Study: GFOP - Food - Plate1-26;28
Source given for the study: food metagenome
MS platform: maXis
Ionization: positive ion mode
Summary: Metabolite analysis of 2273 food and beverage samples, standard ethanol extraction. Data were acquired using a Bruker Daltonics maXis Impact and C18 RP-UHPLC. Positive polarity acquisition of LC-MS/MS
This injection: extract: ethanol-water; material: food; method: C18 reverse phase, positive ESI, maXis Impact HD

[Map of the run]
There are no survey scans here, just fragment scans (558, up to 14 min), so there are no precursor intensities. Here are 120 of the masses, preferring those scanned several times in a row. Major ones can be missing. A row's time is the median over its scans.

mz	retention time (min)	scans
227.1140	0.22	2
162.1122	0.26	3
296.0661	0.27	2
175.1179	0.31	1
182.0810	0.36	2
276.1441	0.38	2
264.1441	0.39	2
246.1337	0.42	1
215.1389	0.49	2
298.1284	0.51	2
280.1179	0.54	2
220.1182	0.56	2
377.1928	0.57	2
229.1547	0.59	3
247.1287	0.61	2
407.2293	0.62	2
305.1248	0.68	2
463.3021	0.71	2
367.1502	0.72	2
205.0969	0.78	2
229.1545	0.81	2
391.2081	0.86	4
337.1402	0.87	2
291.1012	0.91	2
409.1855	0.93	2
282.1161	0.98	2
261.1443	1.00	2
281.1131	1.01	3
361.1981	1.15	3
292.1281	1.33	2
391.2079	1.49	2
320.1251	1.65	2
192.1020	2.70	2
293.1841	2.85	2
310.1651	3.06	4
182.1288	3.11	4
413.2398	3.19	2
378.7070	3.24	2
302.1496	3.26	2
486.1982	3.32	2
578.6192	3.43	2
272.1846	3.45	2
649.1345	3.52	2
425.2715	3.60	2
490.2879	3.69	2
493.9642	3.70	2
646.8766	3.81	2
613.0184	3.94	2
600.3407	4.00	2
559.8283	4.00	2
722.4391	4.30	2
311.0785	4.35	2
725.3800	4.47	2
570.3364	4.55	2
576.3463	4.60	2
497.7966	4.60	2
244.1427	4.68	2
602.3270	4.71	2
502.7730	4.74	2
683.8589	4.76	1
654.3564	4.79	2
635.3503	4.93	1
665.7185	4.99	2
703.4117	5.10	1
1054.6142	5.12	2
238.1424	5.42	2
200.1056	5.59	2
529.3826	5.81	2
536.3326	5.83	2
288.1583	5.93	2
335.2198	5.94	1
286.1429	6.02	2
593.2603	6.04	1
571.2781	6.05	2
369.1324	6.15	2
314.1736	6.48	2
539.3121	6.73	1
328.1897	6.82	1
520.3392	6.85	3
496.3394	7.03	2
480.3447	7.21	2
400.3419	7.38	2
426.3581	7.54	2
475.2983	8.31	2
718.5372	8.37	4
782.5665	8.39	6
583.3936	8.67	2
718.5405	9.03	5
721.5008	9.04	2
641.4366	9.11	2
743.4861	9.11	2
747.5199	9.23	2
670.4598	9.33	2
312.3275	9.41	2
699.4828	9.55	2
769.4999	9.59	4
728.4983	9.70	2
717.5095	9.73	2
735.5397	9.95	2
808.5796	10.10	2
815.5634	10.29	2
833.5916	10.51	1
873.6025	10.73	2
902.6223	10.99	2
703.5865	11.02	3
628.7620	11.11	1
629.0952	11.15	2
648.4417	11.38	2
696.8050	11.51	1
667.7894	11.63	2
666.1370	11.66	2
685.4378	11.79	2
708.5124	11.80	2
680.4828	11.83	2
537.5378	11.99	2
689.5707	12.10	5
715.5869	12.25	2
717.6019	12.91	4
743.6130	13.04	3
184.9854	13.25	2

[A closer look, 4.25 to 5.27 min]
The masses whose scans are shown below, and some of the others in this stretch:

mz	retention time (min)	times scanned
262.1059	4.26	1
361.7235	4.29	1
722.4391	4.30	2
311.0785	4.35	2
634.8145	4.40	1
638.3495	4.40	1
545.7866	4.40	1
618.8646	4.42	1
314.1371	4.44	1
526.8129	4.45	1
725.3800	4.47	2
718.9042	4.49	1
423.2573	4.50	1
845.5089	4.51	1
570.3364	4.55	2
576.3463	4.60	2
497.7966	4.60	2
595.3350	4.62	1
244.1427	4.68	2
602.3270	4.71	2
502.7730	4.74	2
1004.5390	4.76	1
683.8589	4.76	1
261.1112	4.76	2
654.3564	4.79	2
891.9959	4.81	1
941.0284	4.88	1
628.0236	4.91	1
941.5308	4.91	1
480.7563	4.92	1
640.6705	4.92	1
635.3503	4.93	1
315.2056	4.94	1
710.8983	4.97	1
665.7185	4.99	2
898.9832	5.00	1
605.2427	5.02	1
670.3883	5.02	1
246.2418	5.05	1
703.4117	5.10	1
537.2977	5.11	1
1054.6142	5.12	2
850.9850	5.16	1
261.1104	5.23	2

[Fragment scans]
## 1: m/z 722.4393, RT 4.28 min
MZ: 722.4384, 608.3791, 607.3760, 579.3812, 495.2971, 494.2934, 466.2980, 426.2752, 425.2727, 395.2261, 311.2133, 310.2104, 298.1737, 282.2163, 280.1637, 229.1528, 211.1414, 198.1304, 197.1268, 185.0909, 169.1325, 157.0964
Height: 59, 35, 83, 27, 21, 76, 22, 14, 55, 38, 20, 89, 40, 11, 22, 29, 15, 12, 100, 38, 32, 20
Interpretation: Peaks explained: 607.3760 C30H51N6O7+, 197.1268 C10H17N2O2+, 185.0909 C8H13N2O3+. C35H60N7O9+; most likely C35H59N7O9 as [M+H]+. No structure assigned. Likely class: Polypeptides.

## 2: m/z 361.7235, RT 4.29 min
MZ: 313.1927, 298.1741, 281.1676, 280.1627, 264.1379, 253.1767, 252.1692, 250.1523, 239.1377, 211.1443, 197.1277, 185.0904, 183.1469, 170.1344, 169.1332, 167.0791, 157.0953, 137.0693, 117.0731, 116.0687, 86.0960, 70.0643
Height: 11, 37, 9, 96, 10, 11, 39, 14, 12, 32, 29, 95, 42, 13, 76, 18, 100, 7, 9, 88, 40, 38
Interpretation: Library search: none. Formula: undetermined. By mass alone: 86.0960 C5H12N+, 70.0643 C4H8N+. Commonly read as 86.0960 (leucine or isoleucine immonium), 70.0643 (proline immonium), though other structures fit.

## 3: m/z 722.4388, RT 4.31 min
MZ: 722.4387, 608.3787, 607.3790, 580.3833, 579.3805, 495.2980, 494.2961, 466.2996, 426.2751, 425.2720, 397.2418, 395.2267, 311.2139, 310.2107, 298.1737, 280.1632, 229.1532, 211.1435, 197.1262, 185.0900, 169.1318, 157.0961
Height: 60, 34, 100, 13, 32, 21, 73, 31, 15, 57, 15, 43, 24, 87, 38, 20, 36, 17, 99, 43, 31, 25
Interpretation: Fragment formulas: 579.3805 C29H51N6O6+, 310.2107 C16H28N3O3+, 229.1532 C11H21N2O3+, 157.0961 C7H13N2O2+. C35H60N7O9+; most likely C35H59N7O9 as [M+H]+. No structure assigned. Likely class: Polypeptides.

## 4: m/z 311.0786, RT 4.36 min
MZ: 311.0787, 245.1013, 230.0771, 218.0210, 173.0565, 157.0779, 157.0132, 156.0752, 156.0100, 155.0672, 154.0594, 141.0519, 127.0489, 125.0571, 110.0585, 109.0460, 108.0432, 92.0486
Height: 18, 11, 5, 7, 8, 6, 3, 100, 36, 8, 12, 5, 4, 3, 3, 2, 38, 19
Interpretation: Fragment formulas: 245.1013 C12H13N4O2+, 156.0752 C6H10N3O2+, 156.0100 C6H6NO2S+, 154.0594 C6H8N3O2+, 108.0432 C6H6NO+, 92.0486 C6H6N+. Likely Sulfadimethoxine, COc1cc(NS(=O)(=O)c2ccc(N)cc2)nc(OC)n1 (C12H14N4O4S, [M+H]+). Likely class: Benzene and substituted derivatives.
Structure candidates for C12H14N4O4S [M+H]+, most likely first:
  Sulfadimethoxine, COc1cc(NS(=O)(=O)c2ccc(N)cc2)nc(OC)n1 (79%)
  sulphamoprine, COc1cc(OC)nc(NS(=O)(=O)c2ccc(N)cc2)n1 (9%)
  Sulfadoxine, COc1ncnc(NS(=O)(=O)c2ccc(N)cc2)c1OC (5%)
  not listed (7%)

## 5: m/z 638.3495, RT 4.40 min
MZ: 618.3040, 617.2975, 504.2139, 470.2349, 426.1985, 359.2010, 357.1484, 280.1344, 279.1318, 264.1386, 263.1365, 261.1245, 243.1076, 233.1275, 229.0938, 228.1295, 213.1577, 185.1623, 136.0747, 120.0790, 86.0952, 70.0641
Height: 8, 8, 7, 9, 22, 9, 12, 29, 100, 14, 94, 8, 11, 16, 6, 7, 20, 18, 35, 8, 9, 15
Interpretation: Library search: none. Formula: undetermined. By mass alone: 86.0952 C5H12N+, 70.0641 C4H8N+. Commonly read as 70.0641 (proline immonium), though other structures fit.

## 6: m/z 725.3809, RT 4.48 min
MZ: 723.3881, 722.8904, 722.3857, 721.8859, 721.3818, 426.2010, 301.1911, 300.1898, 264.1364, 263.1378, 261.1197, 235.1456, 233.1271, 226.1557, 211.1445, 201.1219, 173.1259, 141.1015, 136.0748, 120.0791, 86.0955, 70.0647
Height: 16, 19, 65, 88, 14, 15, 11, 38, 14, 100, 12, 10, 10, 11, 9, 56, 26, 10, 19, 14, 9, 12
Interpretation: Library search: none. Formula: undetermined. By mass alone: 86.0955 C5H12N+, 70.0647 C4H8N+.

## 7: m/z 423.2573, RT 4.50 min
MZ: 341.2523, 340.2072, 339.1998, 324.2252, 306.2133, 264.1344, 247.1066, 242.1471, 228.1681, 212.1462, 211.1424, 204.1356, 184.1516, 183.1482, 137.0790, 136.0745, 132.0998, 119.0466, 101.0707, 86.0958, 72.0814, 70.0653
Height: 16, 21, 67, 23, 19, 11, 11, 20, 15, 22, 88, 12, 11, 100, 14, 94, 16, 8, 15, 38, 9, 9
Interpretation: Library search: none. Formula: undetermined. By mass alone: 101.0707 C4H9N2O+, 86.0958 C5H12N+, 72.0814 C4H10N+, 70.0653 C4H8N+. Commonly read as 86.0958 (leucine or isoleucine immonium), though other structures fit.

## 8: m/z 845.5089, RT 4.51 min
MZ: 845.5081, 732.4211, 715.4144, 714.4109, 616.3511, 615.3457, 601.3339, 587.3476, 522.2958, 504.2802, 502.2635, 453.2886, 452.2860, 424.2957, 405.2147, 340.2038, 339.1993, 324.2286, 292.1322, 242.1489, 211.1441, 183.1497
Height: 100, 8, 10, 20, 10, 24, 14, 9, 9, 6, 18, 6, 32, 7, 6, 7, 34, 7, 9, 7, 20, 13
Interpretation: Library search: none. Formula: undetermined.

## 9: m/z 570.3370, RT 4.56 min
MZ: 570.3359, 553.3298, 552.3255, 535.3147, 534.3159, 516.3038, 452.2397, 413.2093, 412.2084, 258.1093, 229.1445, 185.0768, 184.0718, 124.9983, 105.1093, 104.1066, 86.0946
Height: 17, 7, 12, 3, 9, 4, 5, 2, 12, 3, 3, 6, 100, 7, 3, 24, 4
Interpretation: Assigned product ions: 552.3255 C26H51NO9P+, 184.0718 C5H15NO4P+, 104.1066 C5H14NO+. A weak lead: LPC 18:1;O3, C26H52NO10P, [M+H]+.

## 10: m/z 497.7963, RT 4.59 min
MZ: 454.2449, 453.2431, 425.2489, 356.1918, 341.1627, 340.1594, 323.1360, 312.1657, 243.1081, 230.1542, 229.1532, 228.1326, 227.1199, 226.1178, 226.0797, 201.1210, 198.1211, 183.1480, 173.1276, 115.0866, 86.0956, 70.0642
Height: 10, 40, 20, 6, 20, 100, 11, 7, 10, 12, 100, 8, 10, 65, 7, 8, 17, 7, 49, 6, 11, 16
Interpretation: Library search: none. Formula: undetermined. By mass alone: 115.0866 C5H11N2O+, 86.0956 C5H12N+, 70.0642 C4H8N+. Commonly read as 70.0642 (proline immonium), though other structures fit.

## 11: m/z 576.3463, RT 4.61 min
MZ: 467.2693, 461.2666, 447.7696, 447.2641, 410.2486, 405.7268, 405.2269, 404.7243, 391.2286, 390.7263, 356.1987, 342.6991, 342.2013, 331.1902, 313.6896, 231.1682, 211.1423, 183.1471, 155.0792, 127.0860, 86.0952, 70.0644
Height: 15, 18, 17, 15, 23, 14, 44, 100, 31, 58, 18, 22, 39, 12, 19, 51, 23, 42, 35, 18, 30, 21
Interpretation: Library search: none. Formula: undetermined. By mass alone: 86.0952 C5H12N+, 70.0644 C4H8N+. Commonly read as 86.0952 (leucine or isoleucine immonium), 70.0644 (proline immonium), though other structures fit.

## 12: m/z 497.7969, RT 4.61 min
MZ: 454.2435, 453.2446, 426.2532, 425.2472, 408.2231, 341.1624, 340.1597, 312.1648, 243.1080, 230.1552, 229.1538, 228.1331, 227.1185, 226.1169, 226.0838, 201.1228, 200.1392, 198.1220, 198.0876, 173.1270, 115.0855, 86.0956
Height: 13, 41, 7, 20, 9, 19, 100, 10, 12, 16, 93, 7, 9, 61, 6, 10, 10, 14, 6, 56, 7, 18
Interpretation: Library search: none. Formula: undetermined. By mass alone: 115.0855 C5H11N2O+, 86.0956 C5H12N+. Commonly read as 86.0956 (leucine or isoleucine immonium), though other structures fit.

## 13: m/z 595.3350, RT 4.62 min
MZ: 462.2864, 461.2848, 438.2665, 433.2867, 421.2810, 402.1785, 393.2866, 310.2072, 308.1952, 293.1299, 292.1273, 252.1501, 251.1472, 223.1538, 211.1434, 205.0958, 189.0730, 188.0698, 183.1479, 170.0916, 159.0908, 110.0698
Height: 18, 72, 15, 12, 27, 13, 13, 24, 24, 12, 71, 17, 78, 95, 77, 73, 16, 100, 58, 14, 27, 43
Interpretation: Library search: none. Formula: undetermined.

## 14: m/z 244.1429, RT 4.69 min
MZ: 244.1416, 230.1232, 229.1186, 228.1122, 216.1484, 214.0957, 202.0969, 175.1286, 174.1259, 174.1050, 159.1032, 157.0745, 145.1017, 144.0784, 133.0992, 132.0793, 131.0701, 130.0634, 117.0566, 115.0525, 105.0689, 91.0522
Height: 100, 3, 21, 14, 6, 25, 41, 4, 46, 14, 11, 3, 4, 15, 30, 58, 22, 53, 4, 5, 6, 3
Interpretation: Assigned product ions: 202.0969 C11H12N3O+, 174.1259 C12H16N+, 132.0793 C9H10N+, 130.0634 C9H8N+. C14H18N3O+; most likely C14H17N3O as [M+H]+. No structure assigned.
Structure candidates for C14H17N3O [M+H]+, most likely first:
  CC(C)c1ccc(C=C2C(=O)N=C(N)N2C)cc1 (15%)
  not listed (85%)

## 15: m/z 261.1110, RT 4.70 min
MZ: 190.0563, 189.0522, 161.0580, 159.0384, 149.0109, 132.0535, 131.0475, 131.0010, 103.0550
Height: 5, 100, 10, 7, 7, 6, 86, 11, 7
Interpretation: Tentative composition C15H17O4+. This scan alone may not settle the call. Some main peaks are unassigned, so the spectrum may be mixed.

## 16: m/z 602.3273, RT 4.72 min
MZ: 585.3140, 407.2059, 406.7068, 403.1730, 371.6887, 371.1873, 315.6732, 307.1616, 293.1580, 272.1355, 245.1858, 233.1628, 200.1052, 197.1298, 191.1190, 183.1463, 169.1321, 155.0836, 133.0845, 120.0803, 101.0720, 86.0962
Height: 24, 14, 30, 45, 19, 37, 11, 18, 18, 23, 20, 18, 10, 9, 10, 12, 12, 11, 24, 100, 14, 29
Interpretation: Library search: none. Formula: undetermined. By mass alone: 120.0803 C8H10N+, 101.0720 C4H9N2O+, 86.0962 C5H12N+. Commonly read as 120.0803 (phenylalanine immonium), 86.0962 (leucine or isoleucine immonium), though other structures fit.

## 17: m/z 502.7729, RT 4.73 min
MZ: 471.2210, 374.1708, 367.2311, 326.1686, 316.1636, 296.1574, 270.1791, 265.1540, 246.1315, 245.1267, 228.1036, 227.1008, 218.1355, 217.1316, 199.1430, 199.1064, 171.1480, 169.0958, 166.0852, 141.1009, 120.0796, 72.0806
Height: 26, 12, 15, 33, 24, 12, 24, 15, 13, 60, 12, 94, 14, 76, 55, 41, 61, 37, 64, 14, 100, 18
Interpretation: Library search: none. Formula: undetermined. By mass alone: 72.0806 C4H10N+.

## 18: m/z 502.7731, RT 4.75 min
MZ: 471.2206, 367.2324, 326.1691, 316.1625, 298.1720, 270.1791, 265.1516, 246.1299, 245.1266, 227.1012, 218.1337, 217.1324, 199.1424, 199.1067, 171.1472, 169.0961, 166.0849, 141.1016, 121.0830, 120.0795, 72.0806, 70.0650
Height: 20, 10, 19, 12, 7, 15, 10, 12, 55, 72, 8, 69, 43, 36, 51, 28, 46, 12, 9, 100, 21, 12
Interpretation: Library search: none. Formula: undetermined. By mass alone: 72.0806 C4H10N+, 70.0650 C4H8N+.

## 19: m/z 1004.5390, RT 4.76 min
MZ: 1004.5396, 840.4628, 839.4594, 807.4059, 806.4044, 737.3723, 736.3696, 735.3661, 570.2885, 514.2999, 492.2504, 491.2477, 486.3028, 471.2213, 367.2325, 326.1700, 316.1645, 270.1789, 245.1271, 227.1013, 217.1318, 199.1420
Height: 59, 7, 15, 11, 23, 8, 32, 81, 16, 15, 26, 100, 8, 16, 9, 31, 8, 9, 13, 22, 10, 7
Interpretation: Tentative composition C51H74N9O12+.

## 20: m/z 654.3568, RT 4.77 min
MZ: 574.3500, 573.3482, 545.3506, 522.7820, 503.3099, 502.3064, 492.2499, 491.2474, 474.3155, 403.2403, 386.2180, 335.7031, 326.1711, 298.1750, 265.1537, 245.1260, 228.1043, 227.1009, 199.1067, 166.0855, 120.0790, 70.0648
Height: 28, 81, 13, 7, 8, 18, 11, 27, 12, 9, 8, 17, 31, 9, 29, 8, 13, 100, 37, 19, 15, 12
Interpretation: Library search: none. Formula: undetermined. By mass alone: 70.0648 C4H8N+.

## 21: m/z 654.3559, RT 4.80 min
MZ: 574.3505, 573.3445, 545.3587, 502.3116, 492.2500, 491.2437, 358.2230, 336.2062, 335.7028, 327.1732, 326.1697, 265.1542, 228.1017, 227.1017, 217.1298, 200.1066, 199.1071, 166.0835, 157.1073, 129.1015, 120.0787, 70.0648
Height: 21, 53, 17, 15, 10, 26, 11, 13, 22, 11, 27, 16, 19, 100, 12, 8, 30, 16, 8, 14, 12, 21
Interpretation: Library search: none. Formula: undetermined. By mass alone: 70.0648 C4H8N+. Commonly read as 70.0648 (proline immonium), though other structures fit.

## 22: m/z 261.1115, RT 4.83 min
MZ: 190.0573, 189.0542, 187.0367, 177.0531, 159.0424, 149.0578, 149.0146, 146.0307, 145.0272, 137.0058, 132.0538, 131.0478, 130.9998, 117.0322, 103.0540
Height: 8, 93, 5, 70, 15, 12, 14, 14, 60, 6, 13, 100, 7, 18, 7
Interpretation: Fragment formulas: 189.0542 C11H9O3+, 131.0478 C9H7O+. Composition C15H17O4+; not identified further. Likely class: Cinnamic acids and derivatives.

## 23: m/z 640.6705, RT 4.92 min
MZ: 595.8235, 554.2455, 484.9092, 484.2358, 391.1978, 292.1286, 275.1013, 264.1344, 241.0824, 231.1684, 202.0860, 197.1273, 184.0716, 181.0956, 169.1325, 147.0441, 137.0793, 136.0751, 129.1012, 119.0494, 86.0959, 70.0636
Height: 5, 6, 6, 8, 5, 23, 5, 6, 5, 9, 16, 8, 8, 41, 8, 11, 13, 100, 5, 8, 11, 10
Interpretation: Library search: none. Formula: undetermined. By mass alone: 86.0959 C5H12N+, 70.0636 C4H8N+.

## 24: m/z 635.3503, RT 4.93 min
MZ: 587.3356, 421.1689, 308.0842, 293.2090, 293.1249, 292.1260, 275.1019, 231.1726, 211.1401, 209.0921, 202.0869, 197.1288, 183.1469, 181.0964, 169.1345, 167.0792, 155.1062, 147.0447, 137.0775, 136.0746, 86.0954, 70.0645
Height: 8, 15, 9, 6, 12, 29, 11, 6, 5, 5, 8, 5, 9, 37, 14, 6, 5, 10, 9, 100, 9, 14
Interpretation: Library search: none. Formula: undetermined. By mass alone: 169.1345 C9H17N2O+, 86.0954 C5H12N+, 70.0645 C4H8N+.

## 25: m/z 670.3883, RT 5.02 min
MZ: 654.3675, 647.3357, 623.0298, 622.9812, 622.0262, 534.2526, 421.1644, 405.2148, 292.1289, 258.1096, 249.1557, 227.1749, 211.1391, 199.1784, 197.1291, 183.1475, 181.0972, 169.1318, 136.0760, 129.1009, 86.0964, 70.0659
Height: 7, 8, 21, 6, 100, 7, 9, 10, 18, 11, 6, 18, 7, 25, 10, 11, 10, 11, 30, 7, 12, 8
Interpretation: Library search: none. Formula: undetermined. By mass alone: 86.0964 C5H12N+, 70.0659 C4H8N+.

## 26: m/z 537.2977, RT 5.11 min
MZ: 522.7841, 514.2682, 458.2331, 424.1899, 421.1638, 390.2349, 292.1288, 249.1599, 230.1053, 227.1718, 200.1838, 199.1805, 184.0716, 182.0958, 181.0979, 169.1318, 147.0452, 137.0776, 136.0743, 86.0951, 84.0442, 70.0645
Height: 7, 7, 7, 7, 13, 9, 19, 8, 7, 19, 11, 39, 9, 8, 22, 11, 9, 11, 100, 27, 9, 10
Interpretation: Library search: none. Formula: undetermined. By mass alone: 86.0951 C5H12N+, 84.0442 C4H6NO+, 70.0645 C4H8N+.

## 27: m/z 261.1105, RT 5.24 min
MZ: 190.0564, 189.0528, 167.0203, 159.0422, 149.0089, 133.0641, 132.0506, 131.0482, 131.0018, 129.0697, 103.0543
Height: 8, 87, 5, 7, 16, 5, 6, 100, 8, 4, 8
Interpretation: Tentative composition C15H17O4+.

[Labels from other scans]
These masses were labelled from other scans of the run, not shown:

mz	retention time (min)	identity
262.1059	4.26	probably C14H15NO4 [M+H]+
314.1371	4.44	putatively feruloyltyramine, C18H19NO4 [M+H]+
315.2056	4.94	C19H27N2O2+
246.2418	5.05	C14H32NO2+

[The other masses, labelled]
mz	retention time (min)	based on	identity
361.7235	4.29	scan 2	unassigned
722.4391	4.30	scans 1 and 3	probably C35H59N7O9 [M+H]+
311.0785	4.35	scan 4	likely Sulfadimethoxine, C12H14N4O4S [M+H]+, often an added standard
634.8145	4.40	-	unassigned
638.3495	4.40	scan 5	unassigned
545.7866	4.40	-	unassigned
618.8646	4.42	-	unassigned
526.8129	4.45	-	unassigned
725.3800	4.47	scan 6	unassigned
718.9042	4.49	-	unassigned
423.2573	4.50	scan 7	unassigned
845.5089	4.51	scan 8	unassigned
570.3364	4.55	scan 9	tentatively LPC 18:1;O3, C26H52NO10P [M+H]+
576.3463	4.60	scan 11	unassigned
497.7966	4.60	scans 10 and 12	unassigned
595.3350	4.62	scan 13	unassigned
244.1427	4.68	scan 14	probably C14H17N3O [M+H]+
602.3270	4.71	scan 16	unassigned
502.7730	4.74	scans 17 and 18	unassigned
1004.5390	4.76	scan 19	tentatively C51H74N9O12+
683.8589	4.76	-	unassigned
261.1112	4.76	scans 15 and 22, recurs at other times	tentatively C15H17O4+ (the spectrum may be mixed) (perhaps background, or a peak's tail)
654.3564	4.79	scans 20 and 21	unassigned
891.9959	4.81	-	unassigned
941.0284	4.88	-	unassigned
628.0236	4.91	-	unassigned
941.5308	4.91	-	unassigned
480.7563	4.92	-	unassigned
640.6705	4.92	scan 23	unassigned
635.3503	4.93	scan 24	unassigned
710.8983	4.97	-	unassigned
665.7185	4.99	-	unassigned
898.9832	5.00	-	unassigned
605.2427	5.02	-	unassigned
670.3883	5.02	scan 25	unassigned
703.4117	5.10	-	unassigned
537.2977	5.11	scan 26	unassigned
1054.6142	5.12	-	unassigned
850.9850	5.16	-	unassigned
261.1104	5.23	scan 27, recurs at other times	tentatively C15H17O4+ (perhaps background, or a peak's tail)